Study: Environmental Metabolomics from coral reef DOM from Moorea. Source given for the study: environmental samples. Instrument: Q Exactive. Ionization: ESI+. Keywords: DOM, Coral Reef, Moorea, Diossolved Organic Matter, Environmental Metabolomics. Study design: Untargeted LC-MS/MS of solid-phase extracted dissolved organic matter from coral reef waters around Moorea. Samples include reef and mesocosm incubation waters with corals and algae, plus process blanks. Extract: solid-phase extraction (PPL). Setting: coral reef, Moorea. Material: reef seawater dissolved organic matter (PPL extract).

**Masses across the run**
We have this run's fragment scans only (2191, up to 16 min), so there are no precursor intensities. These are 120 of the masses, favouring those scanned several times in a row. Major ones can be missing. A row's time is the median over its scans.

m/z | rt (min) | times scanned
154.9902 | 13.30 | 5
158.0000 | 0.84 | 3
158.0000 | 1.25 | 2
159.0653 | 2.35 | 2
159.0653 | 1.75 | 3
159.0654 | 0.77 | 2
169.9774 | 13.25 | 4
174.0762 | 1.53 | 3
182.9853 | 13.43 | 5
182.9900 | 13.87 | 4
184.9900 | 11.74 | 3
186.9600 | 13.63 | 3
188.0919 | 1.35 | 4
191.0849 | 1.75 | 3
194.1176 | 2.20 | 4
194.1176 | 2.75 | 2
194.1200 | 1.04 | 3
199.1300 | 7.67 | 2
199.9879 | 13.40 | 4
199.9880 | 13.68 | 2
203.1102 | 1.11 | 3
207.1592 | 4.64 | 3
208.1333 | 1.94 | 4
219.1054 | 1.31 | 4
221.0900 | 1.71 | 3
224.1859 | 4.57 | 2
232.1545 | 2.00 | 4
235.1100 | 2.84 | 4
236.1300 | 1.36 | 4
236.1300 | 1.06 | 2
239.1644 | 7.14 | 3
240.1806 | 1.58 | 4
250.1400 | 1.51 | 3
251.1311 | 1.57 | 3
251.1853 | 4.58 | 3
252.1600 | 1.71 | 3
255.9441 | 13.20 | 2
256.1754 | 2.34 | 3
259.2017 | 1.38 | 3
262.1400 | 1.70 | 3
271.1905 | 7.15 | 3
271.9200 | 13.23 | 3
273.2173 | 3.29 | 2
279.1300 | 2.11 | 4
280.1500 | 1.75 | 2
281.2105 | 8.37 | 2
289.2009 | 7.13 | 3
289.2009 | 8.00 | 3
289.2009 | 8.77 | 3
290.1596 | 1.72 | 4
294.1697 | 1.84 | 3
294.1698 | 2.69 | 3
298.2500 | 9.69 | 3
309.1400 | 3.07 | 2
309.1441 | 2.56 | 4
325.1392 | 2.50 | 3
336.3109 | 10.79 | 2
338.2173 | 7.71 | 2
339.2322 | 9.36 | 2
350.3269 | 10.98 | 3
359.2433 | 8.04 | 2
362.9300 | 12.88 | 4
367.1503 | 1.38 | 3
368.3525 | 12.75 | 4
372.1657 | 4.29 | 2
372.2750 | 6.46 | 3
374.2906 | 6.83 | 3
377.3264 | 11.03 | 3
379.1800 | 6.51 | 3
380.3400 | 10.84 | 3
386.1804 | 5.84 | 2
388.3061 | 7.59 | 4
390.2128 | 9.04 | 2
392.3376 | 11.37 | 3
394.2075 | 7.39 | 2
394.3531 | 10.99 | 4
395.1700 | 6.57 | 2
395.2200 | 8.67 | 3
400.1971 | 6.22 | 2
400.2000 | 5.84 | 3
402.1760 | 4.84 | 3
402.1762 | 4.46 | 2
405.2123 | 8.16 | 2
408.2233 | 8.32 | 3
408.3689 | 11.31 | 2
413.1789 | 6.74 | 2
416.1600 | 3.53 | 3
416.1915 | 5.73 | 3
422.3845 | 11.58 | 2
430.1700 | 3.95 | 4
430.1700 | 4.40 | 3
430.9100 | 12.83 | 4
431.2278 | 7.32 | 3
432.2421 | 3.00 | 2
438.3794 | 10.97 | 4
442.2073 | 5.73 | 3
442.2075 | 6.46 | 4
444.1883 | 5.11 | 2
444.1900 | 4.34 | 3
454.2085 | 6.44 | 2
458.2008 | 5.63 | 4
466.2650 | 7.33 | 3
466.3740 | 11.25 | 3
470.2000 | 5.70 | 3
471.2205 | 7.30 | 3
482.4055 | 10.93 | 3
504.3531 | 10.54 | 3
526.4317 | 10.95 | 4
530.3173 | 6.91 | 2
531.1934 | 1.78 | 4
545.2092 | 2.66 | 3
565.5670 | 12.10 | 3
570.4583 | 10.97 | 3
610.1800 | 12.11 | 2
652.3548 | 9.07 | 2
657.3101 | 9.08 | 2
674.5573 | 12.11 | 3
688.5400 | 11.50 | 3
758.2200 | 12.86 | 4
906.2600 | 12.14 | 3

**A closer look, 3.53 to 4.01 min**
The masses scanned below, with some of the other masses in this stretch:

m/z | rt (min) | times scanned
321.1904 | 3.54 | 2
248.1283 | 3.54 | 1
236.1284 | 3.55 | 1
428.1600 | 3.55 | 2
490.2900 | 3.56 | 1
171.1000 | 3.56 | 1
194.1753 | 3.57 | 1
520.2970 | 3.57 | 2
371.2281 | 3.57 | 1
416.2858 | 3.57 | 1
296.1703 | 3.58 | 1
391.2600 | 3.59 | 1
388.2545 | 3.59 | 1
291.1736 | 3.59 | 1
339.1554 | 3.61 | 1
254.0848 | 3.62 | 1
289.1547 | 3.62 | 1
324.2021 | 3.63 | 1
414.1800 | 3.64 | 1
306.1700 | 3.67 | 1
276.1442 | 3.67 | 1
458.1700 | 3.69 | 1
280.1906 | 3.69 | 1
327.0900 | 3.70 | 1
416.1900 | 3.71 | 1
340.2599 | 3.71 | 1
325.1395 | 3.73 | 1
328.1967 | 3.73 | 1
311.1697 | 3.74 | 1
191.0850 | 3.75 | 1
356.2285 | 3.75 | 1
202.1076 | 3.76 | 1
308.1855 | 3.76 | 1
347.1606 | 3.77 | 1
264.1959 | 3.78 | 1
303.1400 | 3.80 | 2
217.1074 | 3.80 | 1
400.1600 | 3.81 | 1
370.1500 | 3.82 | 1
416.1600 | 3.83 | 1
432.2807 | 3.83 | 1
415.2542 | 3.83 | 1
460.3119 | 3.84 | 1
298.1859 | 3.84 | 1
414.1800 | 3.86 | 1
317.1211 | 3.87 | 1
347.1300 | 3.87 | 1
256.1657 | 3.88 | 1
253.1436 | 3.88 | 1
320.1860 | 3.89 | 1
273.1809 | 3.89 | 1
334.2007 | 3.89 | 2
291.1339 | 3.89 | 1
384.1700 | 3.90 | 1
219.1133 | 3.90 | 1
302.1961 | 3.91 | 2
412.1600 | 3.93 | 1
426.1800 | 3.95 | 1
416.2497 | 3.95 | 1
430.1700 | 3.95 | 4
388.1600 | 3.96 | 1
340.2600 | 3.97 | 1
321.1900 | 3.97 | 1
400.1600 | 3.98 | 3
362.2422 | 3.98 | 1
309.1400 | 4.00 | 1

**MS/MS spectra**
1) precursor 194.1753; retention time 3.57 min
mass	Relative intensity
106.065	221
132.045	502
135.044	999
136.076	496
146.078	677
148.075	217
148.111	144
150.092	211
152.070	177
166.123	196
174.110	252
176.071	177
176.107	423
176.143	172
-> No confident match or formula.

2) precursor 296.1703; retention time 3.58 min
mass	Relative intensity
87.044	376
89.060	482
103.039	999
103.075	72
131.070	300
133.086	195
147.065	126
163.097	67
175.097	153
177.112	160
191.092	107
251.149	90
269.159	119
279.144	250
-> Tentatively 1,4,7,10,13,16-hexaoxacyclooctadecan-2-one, O=C1COCCOCCOCCOCCOCCO1 (C12H22O7, [M+NH4]+).
Candidates for C12H22O7 [M+NH4]+, with the chance of each: 1,4,7,10,13,16-hexaoxacyclooctadecan-2-one, O=C1COCCOCCOCCOCCOCCO1, p=66%; none of these, p=34%
Assigned peaks: 279.144: C12H23O7+; 269.159: C11H25O7+; 251.149: C11H23O6+; 191.092: C8H15O5+; 177.112: C8H17O4+; 175.097: C8H15O4+; 163.097: C7H15O4+; 147.065: C6H11O4+; 133.086: C6H13O3+; 131.070: C6H11O3+; 103.075: C5H11O2+; 103.039: C4H7O3+; 89.060: C4H9O2+; 87.044: C4H7O2+

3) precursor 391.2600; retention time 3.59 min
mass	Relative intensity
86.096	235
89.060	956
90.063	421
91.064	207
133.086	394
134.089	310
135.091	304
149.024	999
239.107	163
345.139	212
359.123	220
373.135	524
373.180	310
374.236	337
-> Small ions: 133.086 C6H13O3+, 89.060 C4H9O2+, 86.096 C5H12N+. Commonly read as 133.086 (polyethylene glycol unit), 89.060 (polyethylene glycol unit), 86.096 (leucine or isoleucine immonium), though other structures fit.

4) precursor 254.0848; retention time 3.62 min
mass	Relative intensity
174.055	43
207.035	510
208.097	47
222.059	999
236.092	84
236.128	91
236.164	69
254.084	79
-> Ranked ion formulas (unconfirmed): C12H16NO3S+ 0.52. If right, neutral C12H15NO3S, [M+H]+. Under C12H16NO3S+: assigned product ions: 222.059 C11H12NO2S+, 208.097 C11H14NO3+, 174.055 C10H8NO2+. Losses from the precursor: CH4O to 222.059.

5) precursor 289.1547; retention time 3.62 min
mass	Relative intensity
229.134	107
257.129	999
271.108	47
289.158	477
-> Tentatively COC(=O)c1ccc(C)cc1C1=NC(C)(C(C)C)C(=O)N1 (C16H20N2O3, [M+H]+).
Candidates for C16H20N2O3 [M+H]+, with the chance of each: COC(=O)c1ccc(C)cc1C1=NC(C)(C(C)C)C(=O)N1, p=62%; Imazamethabenz methyl (meta), COC(=O)c1cc(C)ccc1C1=NC(C)(C(C)C)C(=O)N1, p=16%; Rollipyrrole, C=CC1=C(C)C(=O)NC1(C=C1NC(=O)C(CC)=C1C)OC, p=6%; CCC1=C(C)C(=O)NC1=Cc1[nH]c(C)c(C(=O)OC)c1C, p=4%; none of these, p=12%
Assigned peaks: 289.158: C16H21N2O3+ precursor; 257.129: C15H17N2O2+; 229.134: C14H17N2O+

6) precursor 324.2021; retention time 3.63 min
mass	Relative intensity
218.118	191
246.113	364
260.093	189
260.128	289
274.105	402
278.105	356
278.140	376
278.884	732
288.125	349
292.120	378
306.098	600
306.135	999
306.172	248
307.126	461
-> Unknown.

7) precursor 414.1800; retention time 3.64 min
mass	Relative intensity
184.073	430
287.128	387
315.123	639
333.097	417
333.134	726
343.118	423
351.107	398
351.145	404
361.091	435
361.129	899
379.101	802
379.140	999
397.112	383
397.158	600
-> Likely metal adduct ion.

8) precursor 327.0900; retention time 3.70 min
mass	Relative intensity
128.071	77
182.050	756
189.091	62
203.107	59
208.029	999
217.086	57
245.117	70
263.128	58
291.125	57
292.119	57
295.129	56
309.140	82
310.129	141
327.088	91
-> Probably not a sample metabolite as such: calcium adduct ion, CaC17H19O4+.

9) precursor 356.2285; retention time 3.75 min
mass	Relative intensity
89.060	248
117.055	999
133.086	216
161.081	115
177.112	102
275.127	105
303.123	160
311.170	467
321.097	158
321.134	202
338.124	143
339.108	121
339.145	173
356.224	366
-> C15H34NO8+; most likely C15H30O8 as [M+NH4]+. No structure assigned.
Assigned peaks: 356.224: C15H34NO8+ precursor; 311.170: C13H27O8+; 177.112: C8H17O4+; 161.081: C7H13O4+; 133.086: C6H13O3+; 117.055: C5H9O3+; 89.060: C4H9O2+

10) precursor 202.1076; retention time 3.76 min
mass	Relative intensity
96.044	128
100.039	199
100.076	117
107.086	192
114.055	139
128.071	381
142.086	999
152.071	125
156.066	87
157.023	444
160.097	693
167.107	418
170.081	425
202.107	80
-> Ion formula C9H16NO4+; adduct and structure open.
Assigned peaks: 202.107: C9H16NO4+ precursor; 170.081: C8H12NO3+; 160.097: C7H14NO3+; 156.066: C7H10NO3+; 152.071: C8H10NO2+; 142.086: C7H12NO2+; 128.071: C6H10NO2+; 114.055: C5H8NO2+; 107.086: C8H11+; 100.076: C5H10NO+; 100.039: C4H6NO2+; 96.044: C5H6NO+

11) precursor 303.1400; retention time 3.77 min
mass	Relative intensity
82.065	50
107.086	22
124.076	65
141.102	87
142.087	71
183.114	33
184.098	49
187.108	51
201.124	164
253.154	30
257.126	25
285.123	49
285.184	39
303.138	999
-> Small ions: 107.086 C8H11+, 82.065 C5H8N+.

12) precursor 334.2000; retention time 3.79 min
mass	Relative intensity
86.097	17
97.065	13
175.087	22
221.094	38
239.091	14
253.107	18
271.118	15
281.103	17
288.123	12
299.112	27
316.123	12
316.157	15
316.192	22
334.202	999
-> Best ion formula, uncertain: C19H28NO4+. A better scan would help confirm this.

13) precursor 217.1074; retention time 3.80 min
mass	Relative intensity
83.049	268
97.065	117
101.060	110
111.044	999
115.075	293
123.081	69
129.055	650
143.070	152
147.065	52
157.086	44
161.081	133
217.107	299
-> Ion formula C10H17O5+; adduct and structure open.
Assigned peaks: 217.107: C10H17O5+ precursor; 161.081: C7H13O4+; 157.086: C8H13O3+; 147.065: C6H11O4+; 143.070: C7H11O3+; 129.055: C6H9O3+; 123.081: C8H11O+; 115.075: C6H11O2+; 111.044: C6H7O2+; 101.060: C5H9O2+; 97.065: C6H9O+; 83.049: C5H7O+

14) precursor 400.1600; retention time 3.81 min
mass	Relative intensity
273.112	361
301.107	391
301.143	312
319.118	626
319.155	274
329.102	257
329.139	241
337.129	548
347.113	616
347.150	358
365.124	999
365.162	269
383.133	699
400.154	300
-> C18H26NO9+; most likely C18H22O9 as [M+NH4]+. No structure assigned.
Assigned peaks: 383.133: C18H23O9+; 365.124: C18H21O8+; 347.113: C18H19O7+; 337.129: C17H21O7+; 329.102: C18H17O6+; 319.118: C17H19O6+; 301.107: C17H17O5+; 273.112: C16H17O4+

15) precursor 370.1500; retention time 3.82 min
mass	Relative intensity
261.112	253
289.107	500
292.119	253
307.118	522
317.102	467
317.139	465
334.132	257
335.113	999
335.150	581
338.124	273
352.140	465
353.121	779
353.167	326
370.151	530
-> Ion formula C17H24NO8+; adduct and structure open.
Assigned peaks: 370.151: C17H24NO8+ precursor; 352.140: C17H22NO7+; 338.124: C16H20NO7+; 335.113: C17H19O7+; 317.102: C17H17O6+; 307.118: C16H19O6+; 292.119: C15H18NO5+; 289.107: C16H17O5+; 261.112: C15H17O4+

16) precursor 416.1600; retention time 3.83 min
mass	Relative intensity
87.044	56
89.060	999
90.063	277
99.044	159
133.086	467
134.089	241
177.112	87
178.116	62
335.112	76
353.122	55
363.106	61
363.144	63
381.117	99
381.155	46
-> Small ions: 133.086 C6H13O3+, 99.044 C5H7O2+, 89.060 C4H9O2+, 87.044 C4H7O2+. Commonly read as 133.086 (polyethylene glycol unit), 89.060 (polyethylene glycol unit), though other structures fit.

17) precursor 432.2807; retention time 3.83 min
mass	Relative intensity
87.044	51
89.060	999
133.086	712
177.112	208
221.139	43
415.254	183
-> [M+NH4]+ of C18H38O10, probably Nonaethylene glycol, OCCOCCOCCOCCOCCOCCOCCOCCOCCO.
Candidates for C18H38O10 [M+NH4]+, with the chance of each: Nonaethylene glycol, OCCOCCOCCOCCOCCOCCOCCOCCOCCO, p=88%; none of these, p=12%
Assigned peaks: 415.254: C18H39O10+; 221.139: C10H21O5+ from *CCOCCOCCOCCOCCO; 177.112: C8H17O4+ from *CCOCCOCCOCCO; 133.086: C6H13O3+ from *CCOCCOCCO; 89.060: C4H9O2+ from *CCOCCO; 87.044: C4H7O2+

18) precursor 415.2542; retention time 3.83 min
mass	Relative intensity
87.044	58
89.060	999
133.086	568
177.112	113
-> Appears at about the same time as scan 17, and the two masses fit one molecule, C18H38O10, as [M+NH4]+ there and [M+H]+ here. Level 3: C18H38O10 | [M+H]+ | Nonaethylene glycol or isomer | OCCOCCOCCOCCOCCOCCOCCOCCOCCO.
Assigned peaks: 177.112: C8H17O4+; 133.086: C6H13O3+; 89.060: C4H9O2+; 87.044: C4H7O2+

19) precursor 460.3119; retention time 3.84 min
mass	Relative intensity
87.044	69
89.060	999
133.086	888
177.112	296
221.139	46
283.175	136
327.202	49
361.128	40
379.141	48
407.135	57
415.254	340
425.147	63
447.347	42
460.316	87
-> C20H46NO10+; most likely C20H42O10 as [M+NH4]+. No structure assigned.
Assigned peaks: 460.316: C20H46NO10+ precursor; 415.254: C18H39O10+; 327.202: C14H31O8+; 283.175: C12H27O7+; 221.139: C10H21O5+; 177.112: C8H17O4+; 133.086: C6H13O3+; 89.060: C4H9O2+; 87.044: C4H7O2+

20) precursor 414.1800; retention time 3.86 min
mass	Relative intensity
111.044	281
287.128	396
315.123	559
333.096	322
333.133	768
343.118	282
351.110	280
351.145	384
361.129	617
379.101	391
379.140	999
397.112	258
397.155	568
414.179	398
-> Likely metal adduct ion.

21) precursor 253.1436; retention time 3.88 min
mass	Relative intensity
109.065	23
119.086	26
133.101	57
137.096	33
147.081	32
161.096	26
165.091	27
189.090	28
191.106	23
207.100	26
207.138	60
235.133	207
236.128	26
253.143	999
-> C14H21O4+; most likely C14H20O4 as [M+H]+. No structure assigned.
Candidates for C14H20O4 [M+H]+, with the chance of each: CC1=COC2OC3(C)CCC4CCCC1C42OO3, p=8%; Talaperoxide d, CC1(C)CCC(=O)C2(C)OOC3CC12CCC3=O, p=3%; none of these, p=89%
Assigned peaks: 253.143: C14H21O4+ precursor; 235.133: C14H19O3+; 207.138: C13H19O2+; 191.106: C12H15O2+; 165.091: C10H13O2+; 161.096: C11H13O+; 147.081: C10H11O+; 137.096: C9H13O+; 133.101: C10H13+; 119.086: C9H11+; 109.065: C7H9O+

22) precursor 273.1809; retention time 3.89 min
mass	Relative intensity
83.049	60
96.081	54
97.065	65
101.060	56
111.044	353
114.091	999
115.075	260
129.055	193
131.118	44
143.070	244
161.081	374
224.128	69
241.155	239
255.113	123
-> C13H25N2O4+; most likely C13H24N2O4 as [M+H]+. No structure assigned.
Candidates for C13H24N2O4 [M+H]+, with the chance of each: NC(=O)CCCCCNC(=O)CCCCCC(=O)O (in silico), p=7%; COC(=O)CCCCC(=O)NCCCCCC(N)=O (in silico), p=5%; none of these, p=88%
Assigned peaks: 241.155: C12H21N2O3+; 224.128: C12H18NO3+; 161.081: C7H13O4+; 143.070: C7H11O3+; 131.118: C6H15N2O+; 129.055: C6H9O3+; 115.075: C6H11O2+; 114.091: C6H12NO+; 111.044: C6H7O2+; 101.060: C5H9O2+; 97.065: C6H9O+; 96.081: C6H10N+; 83.049: C5H7O+

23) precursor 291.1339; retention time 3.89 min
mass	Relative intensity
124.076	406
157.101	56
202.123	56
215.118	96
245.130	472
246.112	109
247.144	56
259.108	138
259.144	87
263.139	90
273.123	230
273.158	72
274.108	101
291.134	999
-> Ion formula C15H19N2O4+; adduct and structure open.
Assigned peaks: 291.134: C15H19N2O4+ precursor; 274.108: C15H16NO4+; 273.123: C15H17N2O3+; 263.139: C14H19N2O3+; 259.108: C14H15N2O3+; 247.144: C14H19N2O2+; 246.112: C14H16NO3+; 245.130: C14H17N2O2+; 215.118: C13H15N2O+; 202.123: C13H16NO+; 157.101: C12H13+; 124.076: C7H10NO+

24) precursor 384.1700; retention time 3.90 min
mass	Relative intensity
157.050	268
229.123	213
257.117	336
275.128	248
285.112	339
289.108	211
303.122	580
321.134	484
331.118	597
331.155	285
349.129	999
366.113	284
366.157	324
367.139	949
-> Small ions: 157.050 C7H9O4+.

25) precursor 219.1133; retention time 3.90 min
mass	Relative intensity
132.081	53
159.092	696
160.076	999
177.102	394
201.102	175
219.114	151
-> Level 3: related to the [M+H]+ ion of C5:0 Serotonin, CCCCC(=O)NCCc1c[nH]c2ccc(O)cc12, with -C3H6 (-42.0470 Da). 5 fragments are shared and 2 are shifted. Ion C12H15N2O2+, neutral C12H14N2O2.
Assigned peaks: 219.114: C12H15N2O2+ precursor; 201.102: C12H13N2O+; 177.102: C10H13N2O+; 160.076: C10H10NO+; 159.092: C10H11N2+; 132.081: C9H10N+

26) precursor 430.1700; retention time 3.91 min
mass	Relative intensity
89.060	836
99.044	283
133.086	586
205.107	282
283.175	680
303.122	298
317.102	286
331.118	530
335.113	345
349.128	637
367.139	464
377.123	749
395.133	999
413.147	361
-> C19H28NO10+; most likely C19H24O10 as [M+NH4]+. No structure assigned.
Assigned peaks: 395.133: C19H23O9+; 377.123: C19H21O8+; 367.139: C18H23O8+; 349.128: C18H21O7+; 335.113: C17H19O7+; 331.118: C18H19O6+; 317.102: C17H17O6+; 303.122: C17H19O5+; 205.107: C9H17O5+; 133.086: C6H13O3+; 99.044: C5H7O2+; 89.060: C4H9O2+

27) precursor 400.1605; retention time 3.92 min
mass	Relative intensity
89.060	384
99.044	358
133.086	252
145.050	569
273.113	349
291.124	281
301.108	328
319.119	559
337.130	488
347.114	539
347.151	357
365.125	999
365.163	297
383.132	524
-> C18H26NO9+; most likely C18H22O9 as [M+NH4]+. No structure assigned.

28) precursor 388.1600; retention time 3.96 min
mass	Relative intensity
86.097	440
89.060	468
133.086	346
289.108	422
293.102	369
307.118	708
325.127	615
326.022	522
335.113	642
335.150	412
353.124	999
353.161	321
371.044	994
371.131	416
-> Ion formula C17H26NO9+; adduct and structure open.
Assigned peaks: 353.124: C17H21O8+; 335.113: C17H19O7+; 325.127: C16H21O7+; 307.118: C16H19O6+; 293.102: C15H17O6+; 289.108: C16H17O5+; 133.086: C6H13O3+; 89.060: C4H9O2+

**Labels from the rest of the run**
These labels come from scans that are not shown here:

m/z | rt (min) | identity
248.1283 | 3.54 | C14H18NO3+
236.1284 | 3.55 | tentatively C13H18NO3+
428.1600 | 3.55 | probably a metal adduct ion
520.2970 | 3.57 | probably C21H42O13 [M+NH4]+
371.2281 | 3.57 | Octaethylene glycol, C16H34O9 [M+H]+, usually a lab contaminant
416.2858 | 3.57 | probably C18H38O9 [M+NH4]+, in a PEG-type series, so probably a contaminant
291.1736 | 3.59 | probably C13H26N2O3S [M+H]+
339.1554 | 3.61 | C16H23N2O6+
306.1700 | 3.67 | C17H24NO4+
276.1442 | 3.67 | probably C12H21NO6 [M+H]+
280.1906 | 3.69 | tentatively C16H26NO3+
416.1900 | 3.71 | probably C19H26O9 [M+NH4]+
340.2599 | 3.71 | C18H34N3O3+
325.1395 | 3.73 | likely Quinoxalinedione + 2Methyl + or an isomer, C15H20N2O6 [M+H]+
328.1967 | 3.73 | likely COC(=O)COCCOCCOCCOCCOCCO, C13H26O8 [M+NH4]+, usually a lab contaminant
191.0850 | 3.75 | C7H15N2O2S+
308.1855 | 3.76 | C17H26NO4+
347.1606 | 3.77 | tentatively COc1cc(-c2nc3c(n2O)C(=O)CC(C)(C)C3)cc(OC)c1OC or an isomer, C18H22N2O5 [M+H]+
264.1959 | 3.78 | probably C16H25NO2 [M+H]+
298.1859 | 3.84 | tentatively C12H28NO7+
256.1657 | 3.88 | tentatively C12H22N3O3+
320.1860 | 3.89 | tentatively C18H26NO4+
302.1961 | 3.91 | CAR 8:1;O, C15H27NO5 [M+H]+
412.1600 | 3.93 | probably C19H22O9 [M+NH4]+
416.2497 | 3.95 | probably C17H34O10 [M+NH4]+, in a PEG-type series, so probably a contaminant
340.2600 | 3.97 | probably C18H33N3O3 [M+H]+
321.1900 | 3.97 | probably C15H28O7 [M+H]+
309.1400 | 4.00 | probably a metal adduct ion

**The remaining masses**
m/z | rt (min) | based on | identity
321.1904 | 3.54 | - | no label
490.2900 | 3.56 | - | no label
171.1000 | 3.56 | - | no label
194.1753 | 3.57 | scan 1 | no label
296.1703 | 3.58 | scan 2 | tentatively 1,4,7,10,13,16-hexaoxacyclooctadecan-2-one, C12H22O7 [M+NH4]+, usually a lab contaminant
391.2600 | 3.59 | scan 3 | no label
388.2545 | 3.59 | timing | probably [M+NH4]+ of the molecule that gives 371.2281 (Octaethylene glycol), usually a lab contaminant
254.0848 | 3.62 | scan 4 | no label
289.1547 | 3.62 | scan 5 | tentatively COC(=O)c1ccc(C)cc1C1=NC(C)(C(C)C)C(=O)N1, C16H20N2O3 [M+H]+
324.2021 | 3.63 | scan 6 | no label
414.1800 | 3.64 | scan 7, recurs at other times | probably a metal adduct ion (perhaps background, or a peak's tail)
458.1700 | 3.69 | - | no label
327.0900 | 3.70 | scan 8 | probably a calcium adduct ion
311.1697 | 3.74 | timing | probably [M+H]+ of the molecule that gives 328.1967 (likely COC(=O)COCCOCCOCCOCCOCCO), usually a lab contaminant
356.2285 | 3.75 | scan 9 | probably C15H30O8 [M+NH4]+
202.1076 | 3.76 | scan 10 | C9H16NO4+
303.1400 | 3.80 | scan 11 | no label
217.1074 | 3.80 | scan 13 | C10H17O5+
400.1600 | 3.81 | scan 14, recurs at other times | probably C18H22O9 [M+NH4]+ (perhaps background, or a peak's tail)
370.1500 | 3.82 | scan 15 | C17H24NO8+
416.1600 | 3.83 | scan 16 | no label
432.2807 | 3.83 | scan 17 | likely Nonaethylene glycol, C18H38O10 [M+NH4]+, usually a lab contaminant
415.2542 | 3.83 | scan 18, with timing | probably [M+H]+ of the molecule that gives 432.2807 (likely Nonaethylene glycol), usually a lab contaminant
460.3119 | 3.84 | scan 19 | probably C20H42O10 [M+NH4]+, in a PEG-type series, so probably a contaminant
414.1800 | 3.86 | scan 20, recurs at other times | probably a metal adduct ion (perhaps background, or a peak's tail)
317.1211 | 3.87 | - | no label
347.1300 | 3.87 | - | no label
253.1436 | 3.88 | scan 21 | probably C14H20O4 [M+H]+
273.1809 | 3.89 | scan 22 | probably C13H24N2O4 [M+H]+
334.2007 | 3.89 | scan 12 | tentatively C19H28NO4+
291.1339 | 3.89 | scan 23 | C15H19N2O4+
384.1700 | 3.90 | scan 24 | no label
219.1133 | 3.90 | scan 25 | probably C12H14N2O2 [M+H]+
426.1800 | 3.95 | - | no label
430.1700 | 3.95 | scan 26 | probably C19H24O10 [M+NH4]+
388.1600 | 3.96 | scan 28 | C17H26NO9+
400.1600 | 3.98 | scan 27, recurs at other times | probably C18H22O9 [M+NH4]+ (perhaps background, or a peak's tail)
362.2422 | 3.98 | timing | probably [M+Na]+ of the molecule that gives 340.2600 (C18H33N3O3)

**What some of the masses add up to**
- At 3.57 min, 2 masses probably come from one molecule, Octaethylene glycol (C16H34O9), usually a lab contaminant: 371.2281 [M+H]+ and 388.2545 [M+NH4]+.
- At 3.73 min, 2 masses probably come from one molecule, likely COC(=O)COCCOCCOCCOCCOCCO (C13H26O8), usually a lab contaminant: 328.1967 [M+NH4]+ and 311.1697 [M+H]+.
- At 3.83 min, 2 masses probably come from one molecule, likely Nonaethylene glycol (C18H38O10), usually a lab contaminant: 432.2807 [M+NH4]+ and 415.2542 [M+H]+.
- At 3.97 min, 2 masses probably come from one molecule, C18H33N3O3: 340.2600 [M+H]+ and 362.2422 [M+Na]+.